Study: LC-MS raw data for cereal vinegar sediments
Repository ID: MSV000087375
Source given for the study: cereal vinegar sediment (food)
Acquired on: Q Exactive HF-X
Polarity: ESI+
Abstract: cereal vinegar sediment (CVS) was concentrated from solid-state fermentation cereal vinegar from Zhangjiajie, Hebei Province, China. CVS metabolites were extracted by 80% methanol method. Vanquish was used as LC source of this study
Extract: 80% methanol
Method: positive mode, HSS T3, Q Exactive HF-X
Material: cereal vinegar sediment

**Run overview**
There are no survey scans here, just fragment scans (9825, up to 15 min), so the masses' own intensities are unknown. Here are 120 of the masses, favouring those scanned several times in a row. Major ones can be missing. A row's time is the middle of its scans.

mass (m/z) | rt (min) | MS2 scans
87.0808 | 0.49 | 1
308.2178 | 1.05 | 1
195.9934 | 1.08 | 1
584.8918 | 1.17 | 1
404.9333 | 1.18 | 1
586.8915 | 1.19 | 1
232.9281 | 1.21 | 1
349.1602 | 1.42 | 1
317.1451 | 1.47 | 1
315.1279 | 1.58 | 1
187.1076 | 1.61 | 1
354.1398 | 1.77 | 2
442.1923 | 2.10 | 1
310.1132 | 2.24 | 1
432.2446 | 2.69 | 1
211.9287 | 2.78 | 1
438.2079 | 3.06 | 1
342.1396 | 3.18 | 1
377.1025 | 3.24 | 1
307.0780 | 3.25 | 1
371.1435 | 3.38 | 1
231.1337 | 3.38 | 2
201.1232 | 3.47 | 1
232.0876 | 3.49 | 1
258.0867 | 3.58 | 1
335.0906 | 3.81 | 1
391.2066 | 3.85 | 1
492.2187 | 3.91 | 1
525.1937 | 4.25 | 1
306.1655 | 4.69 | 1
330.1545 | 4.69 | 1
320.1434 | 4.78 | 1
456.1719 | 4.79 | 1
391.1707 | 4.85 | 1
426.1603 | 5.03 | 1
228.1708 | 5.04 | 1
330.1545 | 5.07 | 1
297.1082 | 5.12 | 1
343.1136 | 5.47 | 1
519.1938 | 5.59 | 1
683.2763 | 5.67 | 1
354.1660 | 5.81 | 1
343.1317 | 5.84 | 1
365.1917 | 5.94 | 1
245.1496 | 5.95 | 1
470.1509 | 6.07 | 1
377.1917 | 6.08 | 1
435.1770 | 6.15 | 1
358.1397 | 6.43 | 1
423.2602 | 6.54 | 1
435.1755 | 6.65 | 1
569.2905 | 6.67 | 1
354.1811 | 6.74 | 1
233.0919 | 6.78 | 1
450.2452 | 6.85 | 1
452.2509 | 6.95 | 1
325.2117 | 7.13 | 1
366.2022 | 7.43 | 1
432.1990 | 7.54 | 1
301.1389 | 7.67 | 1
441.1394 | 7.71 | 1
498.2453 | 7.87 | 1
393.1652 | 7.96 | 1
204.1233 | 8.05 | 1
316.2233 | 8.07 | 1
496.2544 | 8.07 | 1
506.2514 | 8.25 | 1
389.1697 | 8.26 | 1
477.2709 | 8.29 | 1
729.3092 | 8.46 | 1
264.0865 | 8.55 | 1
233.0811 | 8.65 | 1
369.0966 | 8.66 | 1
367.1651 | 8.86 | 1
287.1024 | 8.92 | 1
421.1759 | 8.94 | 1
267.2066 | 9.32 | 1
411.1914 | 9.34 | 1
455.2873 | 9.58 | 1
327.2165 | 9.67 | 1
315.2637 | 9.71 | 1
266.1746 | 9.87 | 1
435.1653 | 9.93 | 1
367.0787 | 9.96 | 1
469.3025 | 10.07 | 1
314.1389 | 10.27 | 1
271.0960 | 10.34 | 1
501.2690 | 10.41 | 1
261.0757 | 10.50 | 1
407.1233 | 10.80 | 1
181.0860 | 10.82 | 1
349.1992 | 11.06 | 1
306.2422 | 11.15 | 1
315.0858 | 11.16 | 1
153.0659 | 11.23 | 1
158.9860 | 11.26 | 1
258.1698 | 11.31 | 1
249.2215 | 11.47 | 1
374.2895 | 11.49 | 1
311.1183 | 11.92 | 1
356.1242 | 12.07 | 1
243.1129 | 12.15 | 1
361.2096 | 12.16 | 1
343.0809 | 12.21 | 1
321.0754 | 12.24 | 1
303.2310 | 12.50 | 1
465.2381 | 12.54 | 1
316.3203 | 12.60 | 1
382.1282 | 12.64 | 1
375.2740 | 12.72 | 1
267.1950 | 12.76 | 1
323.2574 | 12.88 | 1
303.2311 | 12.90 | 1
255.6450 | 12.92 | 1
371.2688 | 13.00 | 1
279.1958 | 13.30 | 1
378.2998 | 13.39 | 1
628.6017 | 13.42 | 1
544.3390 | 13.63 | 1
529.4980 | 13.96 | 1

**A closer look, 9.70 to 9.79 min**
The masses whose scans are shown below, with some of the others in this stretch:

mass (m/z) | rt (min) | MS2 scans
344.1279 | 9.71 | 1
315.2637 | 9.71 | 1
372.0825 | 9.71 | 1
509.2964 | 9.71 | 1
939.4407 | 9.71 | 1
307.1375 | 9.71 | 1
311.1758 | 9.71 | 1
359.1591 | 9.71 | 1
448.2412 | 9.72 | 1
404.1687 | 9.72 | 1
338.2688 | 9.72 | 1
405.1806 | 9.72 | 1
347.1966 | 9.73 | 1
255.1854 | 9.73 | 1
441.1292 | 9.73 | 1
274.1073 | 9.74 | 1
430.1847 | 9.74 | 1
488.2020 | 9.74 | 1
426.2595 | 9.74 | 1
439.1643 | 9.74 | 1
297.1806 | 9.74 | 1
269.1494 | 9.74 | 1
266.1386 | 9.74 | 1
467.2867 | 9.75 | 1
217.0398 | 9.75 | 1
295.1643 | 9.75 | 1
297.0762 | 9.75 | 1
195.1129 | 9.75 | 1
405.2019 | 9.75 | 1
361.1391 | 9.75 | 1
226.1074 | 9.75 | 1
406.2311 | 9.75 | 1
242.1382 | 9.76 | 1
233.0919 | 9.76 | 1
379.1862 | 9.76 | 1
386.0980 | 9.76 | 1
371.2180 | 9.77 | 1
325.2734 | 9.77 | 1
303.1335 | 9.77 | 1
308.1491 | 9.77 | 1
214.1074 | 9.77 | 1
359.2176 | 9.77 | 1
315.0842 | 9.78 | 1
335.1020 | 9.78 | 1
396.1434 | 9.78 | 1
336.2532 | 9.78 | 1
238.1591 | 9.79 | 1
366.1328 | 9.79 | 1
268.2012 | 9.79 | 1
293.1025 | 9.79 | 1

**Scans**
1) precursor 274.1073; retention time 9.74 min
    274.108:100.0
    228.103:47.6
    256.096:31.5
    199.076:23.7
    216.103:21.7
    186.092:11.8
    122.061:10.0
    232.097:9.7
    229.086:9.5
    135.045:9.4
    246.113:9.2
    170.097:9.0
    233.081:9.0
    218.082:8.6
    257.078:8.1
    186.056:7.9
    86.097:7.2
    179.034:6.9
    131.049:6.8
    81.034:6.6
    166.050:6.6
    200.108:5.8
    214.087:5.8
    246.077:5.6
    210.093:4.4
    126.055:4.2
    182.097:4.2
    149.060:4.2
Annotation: The ion is C15H16NO4+. Possibly formed in the source.
Fragment ions:
274.108 C15H16NO4+ (precursor)
246.113 C14H16NO3+
246.077 C13H12NO4+
233.081 C13H13O4+
232.097 C13H14NO3+
228.103 C14H14NO2+
218.082 C12H12NO3+
216.103 C13H14NO2+
214.087 C13H12NO2+
210.093 C14H12NO+
200.108 C13H14NO+
199.076 C13H11O2+
186.092 C12H12NO+
186.056 C11H8NO2+
182.097 C13H12N+
179.034 C9H7O4+
170.097 C12H12N+
166.050 C8H8NO3+
149.060 C9H9O2+
135.045 C8H7O2+
131.049 C9H7O+
126.055 C6H8NO2+
122.061 C7H8NO+
81.034 C5H5O+

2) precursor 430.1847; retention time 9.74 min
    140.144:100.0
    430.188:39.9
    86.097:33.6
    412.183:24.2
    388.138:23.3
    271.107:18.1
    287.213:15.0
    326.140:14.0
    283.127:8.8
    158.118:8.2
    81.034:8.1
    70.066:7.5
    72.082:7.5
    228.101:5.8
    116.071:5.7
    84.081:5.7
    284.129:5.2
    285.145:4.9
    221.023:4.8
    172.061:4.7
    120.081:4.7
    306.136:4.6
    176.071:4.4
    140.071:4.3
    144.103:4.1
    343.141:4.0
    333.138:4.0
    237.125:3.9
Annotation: Small ions: 140.144 C9H18N+, 116.071 C5H10NO2+, 86.097 C5H12N+, 84.081 C5H10N+, 81.034 C5H5O+, 72.082 C4H10N+, 70.066 C4H8N+. No confident formula. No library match.

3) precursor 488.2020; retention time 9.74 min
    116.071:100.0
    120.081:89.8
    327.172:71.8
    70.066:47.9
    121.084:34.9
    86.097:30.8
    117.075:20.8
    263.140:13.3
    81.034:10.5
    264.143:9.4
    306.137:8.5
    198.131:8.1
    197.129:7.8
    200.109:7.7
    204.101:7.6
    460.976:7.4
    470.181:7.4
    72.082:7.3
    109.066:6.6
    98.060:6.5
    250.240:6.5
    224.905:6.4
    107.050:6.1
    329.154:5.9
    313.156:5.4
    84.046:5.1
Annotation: Small ions: 120.081 C8H10N+, 116.071 C5H10NO2+, 109.066 C7H9O+, 107.050 C7H7O+, 98.060 C5H8NO+, 86.097 C5H12N+, 81.034 C5H5O+, 72.082 C4H10N+, 70.066 C4H8N+. No confident formula. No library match.

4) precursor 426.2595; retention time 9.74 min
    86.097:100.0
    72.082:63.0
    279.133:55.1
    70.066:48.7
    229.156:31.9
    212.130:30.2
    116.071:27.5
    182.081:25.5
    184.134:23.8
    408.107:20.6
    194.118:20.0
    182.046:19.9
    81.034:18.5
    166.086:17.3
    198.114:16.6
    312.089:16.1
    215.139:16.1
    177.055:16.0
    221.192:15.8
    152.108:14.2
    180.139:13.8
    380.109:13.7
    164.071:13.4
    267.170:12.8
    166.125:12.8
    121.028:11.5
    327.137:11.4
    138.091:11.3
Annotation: Small ions: 116.071 C5H10NO2+, 86.097 C5H12N+, 81.034 C5H5O+, 72.082 C4H10N+, 70.066 C4H8N+. No confident formula. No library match.

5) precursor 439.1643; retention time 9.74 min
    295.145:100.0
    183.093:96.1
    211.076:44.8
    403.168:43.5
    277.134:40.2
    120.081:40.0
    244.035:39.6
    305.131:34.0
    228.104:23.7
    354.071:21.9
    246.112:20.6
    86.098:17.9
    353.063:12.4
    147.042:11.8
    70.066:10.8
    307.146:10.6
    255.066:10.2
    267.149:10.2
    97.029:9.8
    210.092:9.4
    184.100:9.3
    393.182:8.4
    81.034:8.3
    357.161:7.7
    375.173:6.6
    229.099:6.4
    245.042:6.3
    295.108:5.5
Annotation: Reads as calcium adduct ion (CaC15H33N3O7S+).

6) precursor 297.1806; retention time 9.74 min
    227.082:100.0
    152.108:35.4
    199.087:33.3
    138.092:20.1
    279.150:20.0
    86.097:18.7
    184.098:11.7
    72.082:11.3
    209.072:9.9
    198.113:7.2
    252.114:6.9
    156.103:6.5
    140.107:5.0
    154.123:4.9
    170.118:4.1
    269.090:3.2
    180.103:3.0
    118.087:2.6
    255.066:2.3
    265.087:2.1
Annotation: Ion formula probably C15H25N2O4+. A better scan would help confirm this.
Fragment ions:
199.087 C12H11N2O+
198.113 C10H16NO3+
184.098 C9H14NO3+
170.118 C9H16NO2+
156.103 C8H14NO2+
154.123 C9H16NO+
152.108 C9H14NO+
140.107 C8H14NO+
138.092 C8H12NO+
86.097 C5H12N+
72.082 C4H10N+

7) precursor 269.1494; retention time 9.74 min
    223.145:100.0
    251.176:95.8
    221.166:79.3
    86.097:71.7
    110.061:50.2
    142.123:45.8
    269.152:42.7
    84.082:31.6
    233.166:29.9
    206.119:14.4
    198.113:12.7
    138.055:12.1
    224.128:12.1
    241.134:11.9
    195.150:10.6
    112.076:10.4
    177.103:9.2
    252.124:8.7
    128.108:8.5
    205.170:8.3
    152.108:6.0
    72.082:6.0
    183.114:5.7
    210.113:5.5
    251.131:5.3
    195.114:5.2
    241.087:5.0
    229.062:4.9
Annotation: Ion C13H21N2O4+, likely [M+H]+ of C13H20N2O4; structure open.
Fragment ions:
269.152 C13H21N2O4+ (precursor)
252.124 C13H18NO4+
223.145 C12H19N2O2+
210.113 C11H16NO3+
206.119 C12H16NO2+
198.113 C10H16NO3+
195.150 C11H19N2O+
195.114 C10H15N2O2+
183.114 C9H15N2O2+
177.103 C10H13N2O+
152.108 C9H14NO+
142.123 C8H16NO+
138.055 C7H8NO2+
128.108 C7H14NO+
112.076 C6H10NO+
110.061 C6H8NO+
86.097 C5H12N+
84.082 C5H10N+
72.082 C4H10N+

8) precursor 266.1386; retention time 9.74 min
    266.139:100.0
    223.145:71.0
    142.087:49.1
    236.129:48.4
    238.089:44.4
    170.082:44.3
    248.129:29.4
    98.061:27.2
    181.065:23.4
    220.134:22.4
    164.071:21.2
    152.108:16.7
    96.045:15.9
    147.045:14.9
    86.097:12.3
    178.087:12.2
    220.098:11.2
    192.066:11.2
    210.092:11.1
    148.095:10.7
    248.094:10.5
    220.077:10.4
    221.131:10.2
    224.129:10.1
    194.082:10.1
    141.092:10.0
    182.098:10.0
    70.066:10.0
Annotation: The ion is C14H20NO4+.
Fragment ions:
266.139 C14H20NO4+ (precursor)
248.129 C14H18NO3+
236.129 C13H18NO3+
224.129 C12H18NO3+
220.134 C13H18NO2+
220.098 C12H14NO3+
194.082 C10H12NO3+
192.066 C10H10NO3+
182.098 C13H12N+
181.065 C13H9O+
178.087 C10H12NO2+
170.082 C8H12NO3+
164.071 C9H10NO2+
152.108 C9H14NO+
147.045 C9H7O2+
142.087 C7H12NO2+
141.092 C8H13O2+
98.061 C5H8NO+
96.045 C5H6NO+
86.097 C5H12N+
70.066 C4H8N+

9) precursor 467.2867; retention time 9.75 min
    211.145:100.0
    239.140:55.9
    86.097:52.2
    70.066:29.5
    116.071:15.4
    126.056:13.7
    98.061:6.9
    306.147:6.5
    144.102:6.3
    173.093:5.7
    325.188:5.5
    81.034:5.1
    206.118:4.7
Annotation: Ion formula probably C23H39N4O6+.
Fragment ions:
325.188 C15H25N4O4+
306.147 C15H20N3O4+
239.140 C12H19N2O3+
211.145 C11H19N2O2+
206.118 C12H16NO2+
173.093 C7H13N2O3+
144.102 C7H14NO2+
126.056 C6H8NO2+
116.071 C5H10NO2+
98.061 C5H8NO+
86.097 C5H12N+
81.034 C5H5O+
70.066 C4H8N+

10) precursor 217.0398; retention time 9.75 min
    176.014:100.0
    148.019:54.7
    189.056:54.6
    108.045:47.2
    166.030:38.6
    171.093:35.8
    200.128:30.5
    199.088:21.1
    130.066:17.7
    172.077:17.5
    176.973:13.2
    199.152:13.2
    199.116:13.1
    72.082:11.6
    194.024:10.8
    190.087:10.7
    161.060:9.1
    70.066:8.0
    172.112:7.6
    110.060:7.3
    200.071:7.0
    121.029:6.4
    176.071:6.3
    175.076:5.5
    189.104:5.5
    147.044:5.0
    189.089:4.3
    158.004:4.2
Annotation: Small ions: 108.045 C6H6NO+. No confident formula. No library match.

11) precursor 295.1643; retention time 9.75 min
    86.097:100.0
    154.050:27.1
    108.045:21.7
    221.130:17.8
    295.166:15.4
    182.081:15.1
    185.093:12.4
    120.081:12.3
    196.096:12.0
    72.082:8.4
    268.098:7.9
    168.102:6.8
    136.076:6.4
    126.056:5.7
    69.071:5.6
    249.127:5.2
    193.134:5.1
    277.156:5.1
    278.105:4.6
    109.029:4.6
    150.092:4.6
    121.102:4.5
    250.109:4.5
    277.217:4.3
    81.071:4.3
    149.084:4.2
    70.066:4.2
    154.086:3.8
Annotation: Ion formula probably C15H23N2O4+.
Chance of each structure for C15H22N2O4 [M+H]+:
H-Leu-Tyr-OH, CC(C)CC(N)C(=O)NC(Cc1ccc(O)cc1)C(=O)O 9%
Ile-Tyr, CCC(C)C(N)C(=O)NC(Cc1ccc(O)cc1)C(=O)O 3%
other 88%
Fragment ions:
295.166 C15H23N2O4+ (precursor)
277.156 C15H21N2O3+
250.109 C13H16NO4+
221.130 C12H17N2O2+
193.134 C11H17N2O+
185.093 C8H13N2O3+
182.081 C9H12NO3+
168.102 C9H14NO2+
154.050 C7H8NO3+
150.092 C9H12NO+
136.076 C8H10NO+
126.056 C6H8NO2+
121.102 C9H13+
120.081 C8H10N+
109.029 C6H5O2+
108.045 C6H6NO+
86.097 C5H12N+
81.071 C6H9+
72.082 C4H10N+
70.066 C4H8N+
69.071 C5H9+

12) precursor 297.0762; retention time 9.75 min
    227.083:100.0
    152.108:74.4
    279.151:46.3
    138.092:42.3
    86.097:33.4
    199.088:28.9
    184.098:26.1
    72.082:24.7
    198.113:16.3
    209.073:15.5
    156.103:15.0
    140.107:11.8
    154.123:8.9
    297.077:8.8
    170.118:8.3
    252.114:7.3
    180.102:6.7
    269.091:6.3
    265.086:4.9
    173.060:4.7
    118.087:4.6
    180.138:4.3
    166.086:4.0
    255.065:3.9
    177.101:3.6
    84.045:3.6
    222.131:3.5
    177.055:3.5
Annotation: Small ions: 156.103 C8H14NO2+, 152.108 C9H14NO+, 138.092 C8H12NO+, 86.097 C5H12N+, 72.082 C4H10N+. No confident formula. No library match.

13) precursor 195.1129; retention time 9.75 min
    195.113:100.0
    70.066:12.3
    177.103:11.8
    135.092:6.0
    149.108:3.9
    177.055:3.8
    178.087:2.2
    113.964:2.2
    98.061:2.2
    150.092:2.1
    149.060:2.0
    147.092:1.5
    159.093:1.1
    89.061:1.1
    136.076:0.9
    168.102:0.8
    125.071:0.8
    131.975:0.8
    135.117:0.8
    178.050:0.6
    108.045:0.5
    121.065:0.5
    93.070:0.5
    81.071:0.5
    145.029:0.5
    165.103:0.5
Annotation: The ion is C10H15N2O2+.
Fragment ions:
195.113 C10H15N2O2+ (precursor)
178.087 C10H12NO2+
177.103 C10H13N2O+
168.102 C9H14NO2+
165.103 C9H13N2O+
159.093 C10H11N2+
150.092 C9H12NO+
149.108 C9H13N2+
149.060 C9H9O2+
147.092 C9H11N2+
136.076 C8H10NO+
135.092 C8H11N2+
125.071 C6H9N2O+
121.065 C8H9O+
108.045 C6H6NO+
98.061 C5H8NO+
93.070 C7H9+
81.071 C6H9+
70.066 C4H8N+

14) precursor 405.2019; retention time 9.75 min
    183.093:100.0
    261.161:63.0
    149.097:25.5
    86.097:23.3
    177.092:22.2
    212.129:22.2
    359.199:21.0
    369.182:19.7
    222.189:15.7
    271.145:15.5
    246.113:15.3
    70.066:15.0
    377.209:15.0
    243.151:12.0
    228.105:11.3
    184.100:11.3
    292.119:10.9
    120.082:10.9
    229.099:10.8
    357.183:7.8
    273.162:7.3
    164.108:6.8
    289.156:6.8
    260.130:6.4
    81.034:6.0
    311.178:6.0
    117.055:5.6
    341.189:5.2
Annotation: The ion is C21H29N2O6+.
Fragment ions:
377.209 C20H29N2O5+
369.182 C21H25N2O4+
359.199 C20H27N2O4+
357.183 C20H25N2O4+
341.189 C20H25N2O3+
311.178 C19H23N2O2+
292.119 C15H18NO5+
289.156 C16H21N2O3+
273.162 C16H21N2O2+
271.145 C16H19N2O2+
261.161 C15H21N2O2+
260.130 C15H18NO3+
243.151 C15H19N2O+
212.129 C11H18NO3+
184.100 C12H12N2+•
183.093 C12H11N2+
177.092 C11H13O2+
164.108 C10H14NO+
149.097 C10H13O+
120.082 C8H10N+
117.055 C5H9O3+
86.097 C5H12N+
81.034 C5H5O+
70.066 C4H8N+

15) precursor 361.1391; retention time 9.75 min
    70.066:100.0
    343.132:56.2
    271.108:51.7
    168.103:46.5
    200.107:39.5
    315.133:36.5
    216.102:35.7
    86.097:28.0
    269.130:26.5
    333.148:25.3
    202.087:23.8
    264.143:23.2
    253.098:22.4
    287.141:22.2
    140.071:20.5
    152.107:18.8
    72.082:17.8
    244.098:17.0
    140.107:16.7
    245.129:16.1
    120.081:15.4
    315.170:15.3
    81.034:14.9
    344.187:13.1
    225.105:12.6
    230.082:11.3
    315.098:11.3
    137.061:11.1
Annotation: Ion formula probably C18H21N2O6+.
Fragment ions:
315.098 C16H15N2O5+
287.141 C16H19N2O3+
271.108 C15H15N2O3+
269.130 C16H17N2O2+
253.098 C15H13N2O2+
245.129 C14H17N2O2+
244.098 C14H14NO3+
230.082 C13H12NO3+
216.102 C13H14NO2+
202.087 C12H12NO2+
200.107 C13H14NO+
168.103 C9H14NO2+
152.107 C9H14NO+
140.071 C7H10NO2+
137.061 C8H9O2+
120.081 C8H10N+
86.097 C5H12N+
81.034 C5H5O+
72.082 C4H10N+
70.066 C4H8N+

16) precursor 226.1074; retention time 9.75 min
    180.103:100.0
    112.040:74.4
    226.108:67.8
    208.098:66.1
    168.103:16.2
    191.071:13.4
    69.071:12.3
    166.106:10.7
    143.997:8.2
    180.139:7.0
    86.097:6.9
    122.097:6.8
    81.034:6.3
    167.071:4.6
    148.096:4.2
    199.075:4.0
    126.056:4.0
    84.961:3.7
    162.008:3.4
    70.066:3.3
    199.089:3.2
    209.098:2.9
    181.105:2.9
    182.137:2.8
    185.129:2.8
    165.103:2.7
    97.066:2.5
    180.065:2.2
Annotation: Ion C11H16NO4+, likely [M+H]+ of C11H15NO4; structure open.
Fragment ions:
226.108 C11H16NO4+ (precursor)
208.098 C11H14NO3+
191.071 C11H11O3+
180.103 C10H14NO2+
168.103 C9H14NO2+
167.071 C9H11O3+
122.097 C8H12N+
112.040 C5H6NO2+
86.097 C5H12N+
81.034 C5H5O+
69.071 C5H9+

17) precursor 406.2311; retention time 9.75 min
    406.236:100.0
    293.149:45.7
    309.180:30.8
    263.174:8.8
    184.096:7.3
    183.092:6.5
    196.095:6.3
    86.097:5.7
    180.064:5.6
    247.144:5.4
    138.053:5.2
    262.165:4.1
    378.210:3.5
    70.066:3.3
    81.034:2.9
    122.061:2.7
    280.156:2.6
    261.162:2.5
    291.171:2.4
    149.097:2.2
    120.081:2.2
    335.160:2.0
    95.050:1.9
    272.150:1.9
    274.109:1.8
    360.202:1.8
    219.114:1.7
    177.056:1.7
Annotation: Small ions: 122.061 C7H8NO+, 86.097 C5H12N+, 81.034 C5H5O+, 70.066 C4H8N+. No confident formula. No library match.

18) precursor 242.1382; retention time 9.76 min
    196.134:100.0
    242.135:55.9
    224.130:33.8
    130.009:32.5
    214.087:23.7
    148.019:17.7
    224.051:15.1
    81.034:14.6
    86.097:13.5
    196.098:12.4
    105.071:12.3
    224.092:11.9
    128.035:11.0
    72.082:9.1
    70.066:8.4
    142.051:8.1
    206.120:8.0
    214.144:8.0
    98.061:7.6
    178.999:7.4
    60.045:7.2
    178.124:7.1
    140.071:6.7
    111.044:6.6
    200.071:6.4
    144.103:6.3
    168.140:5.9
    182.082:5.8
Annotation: Ion C12H20NO4+, likely [M+H]+ of C12H19NO4; structure open.
Fragment ions:
224.130 C12H18NO3+
214.144 C11H20NO3+
196.134 C11H18NO2+
196.098 C10H14NO3+
182.082 C9H12NO3+
178.124 C11H16NO+
168.140 C10H18NO+
144.103 C7H14NO2+
142.051 C6H8NO3+
140.071 C7H10NO2+
128.035 C5H6NO3+
111.044 C6H7O2+
105.071 C8H9+
98.061 C5H8NO+
86.097 C5H12N+
81.034 C5H5O+
72.082 C4H10N+
70.066 C4H8N+
60.045 C2H6NO+

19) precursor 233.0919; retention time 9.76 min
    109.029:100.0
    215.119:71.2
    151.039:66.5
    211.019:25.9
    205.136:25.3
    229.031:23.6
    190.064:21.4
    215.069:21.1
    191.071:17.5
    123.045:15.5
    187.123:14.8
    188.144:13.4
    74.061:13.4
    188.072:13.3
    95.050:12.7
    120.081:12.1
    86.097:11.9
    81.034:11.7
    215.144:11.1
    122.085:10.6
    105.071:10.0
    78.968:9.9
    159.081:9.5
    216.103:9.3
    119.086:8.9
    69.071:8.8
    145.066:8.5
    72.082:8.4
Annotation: Mass differences fit CH3NO to 188.072. Small ions: 123.045 C7H7O2+, 120.081 C8H10N+, 119.086 C9H11+, 109.029 C6H5O2+, 105.071 C8H9+, 95.050 C6H7O+, 86.097 C5H12N+, 81.034 C5H5O+, 74.061 C3H8NO+, 72.082 C4H10N+. No confident formula. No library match.

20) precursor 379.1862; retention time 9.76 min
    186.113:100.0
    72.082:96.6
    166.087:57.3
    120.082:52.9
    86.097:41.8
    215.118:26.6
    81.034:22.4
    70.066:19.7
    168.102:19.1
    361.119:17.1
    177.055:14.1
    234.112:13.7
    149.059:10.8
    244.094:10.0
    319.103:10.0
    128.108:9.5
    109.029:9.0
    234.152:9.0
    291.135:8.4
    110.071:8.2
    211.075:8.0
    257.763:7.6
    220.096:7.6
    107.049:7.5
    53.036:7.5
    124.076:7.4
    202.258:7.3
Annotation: Ion C19H27N2O6+, likely [M+H]+ of C19H26N2O6; structure open.
Fragment ions:
291.135 C15H19N2O4+
215.118 C13H15N2O+
186.113 C9H16NO3+
177.055 C10H9O3+
166.087 C9H12NO2+
128.108 C7H14NO+
124.076 C7H10NO+
120.082 C8H10N+
109.029 C6H5O2+
107.049 C7H7O+
86.097 C5H12N+
81.034 C5H5O+
72.082 C4H10N+
70.066 C4H8N+

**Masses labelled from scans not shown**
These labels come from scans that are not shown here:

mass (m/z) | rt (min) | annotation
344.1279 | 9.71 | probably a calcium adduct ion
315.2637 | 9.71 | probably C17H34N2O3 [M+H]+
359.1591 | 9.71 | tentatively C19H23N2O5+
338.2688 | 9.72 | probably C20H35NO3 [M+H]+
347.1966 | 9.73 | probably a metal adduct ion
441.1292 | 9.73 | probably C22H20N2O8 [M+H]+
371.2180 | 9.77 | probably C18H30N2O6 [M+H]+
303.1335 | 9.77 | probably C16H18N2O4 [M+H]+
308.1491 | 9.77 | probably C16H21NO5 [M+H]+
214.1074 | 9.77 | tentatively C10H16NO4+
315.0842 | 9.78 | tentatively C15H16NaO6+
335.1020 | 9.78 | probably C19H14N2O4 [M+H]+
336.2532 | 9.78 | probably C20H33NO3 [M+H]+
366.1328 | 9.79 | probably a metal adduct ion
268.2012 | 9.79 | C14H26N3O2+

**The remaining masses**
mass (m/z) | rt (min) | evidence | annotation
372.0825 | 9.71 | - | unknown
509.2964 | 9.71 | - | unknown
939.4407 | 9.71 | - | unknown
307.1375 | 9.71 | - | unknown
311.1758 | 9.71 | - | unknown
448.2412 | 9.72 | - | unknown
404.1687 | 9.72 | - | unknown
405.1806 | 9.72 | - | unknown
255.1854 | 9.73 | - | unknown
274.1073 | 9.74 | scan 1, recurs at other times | C15H16NO4+ (perhaps background, or a peak's tail)
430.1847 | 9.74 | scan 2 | unknown
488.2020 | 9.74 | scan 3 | unknown
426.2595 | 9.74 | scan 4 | unknown
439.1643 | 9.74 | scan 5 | probably a calcium adduct ion
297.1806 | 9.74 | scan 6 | tentatively C15H25N2O4+
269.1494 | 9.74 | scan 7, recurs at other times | probably C13H20N2O4 [M+H]+ (perhaps background, or a peak's tail)
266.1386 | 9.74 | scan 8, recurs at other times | C14H20NO4+ (perhaps background, or a peak's tail)
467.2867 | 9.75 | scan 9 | tentatively C23H39N4O6+
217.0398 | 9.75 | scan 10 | unknown
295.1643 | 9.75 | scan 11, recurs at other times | tentatively C15H23N2O4+ (perhaps background, or a peak's tail)
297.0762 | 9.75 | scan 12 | unknown
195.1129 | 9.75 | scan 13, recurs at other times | C10H15N2O2+ (perhaps background, or a peak's tail)
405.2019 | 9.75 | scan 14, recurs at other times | C21H29N2O6+ (perhaps background, or a peak's tail)
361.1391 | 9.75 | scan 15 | tentatively C18H21N2O6+
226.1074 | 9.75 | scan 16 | probably C11H15NO4 [M+H]+
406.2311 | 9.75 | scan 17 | unknown
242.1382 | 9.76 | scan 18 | probably C12H19NO4 [M+H]+
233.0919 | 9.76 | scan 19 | unknown
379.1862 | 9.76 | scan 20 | probably C19H26N2O6 [M+H]+
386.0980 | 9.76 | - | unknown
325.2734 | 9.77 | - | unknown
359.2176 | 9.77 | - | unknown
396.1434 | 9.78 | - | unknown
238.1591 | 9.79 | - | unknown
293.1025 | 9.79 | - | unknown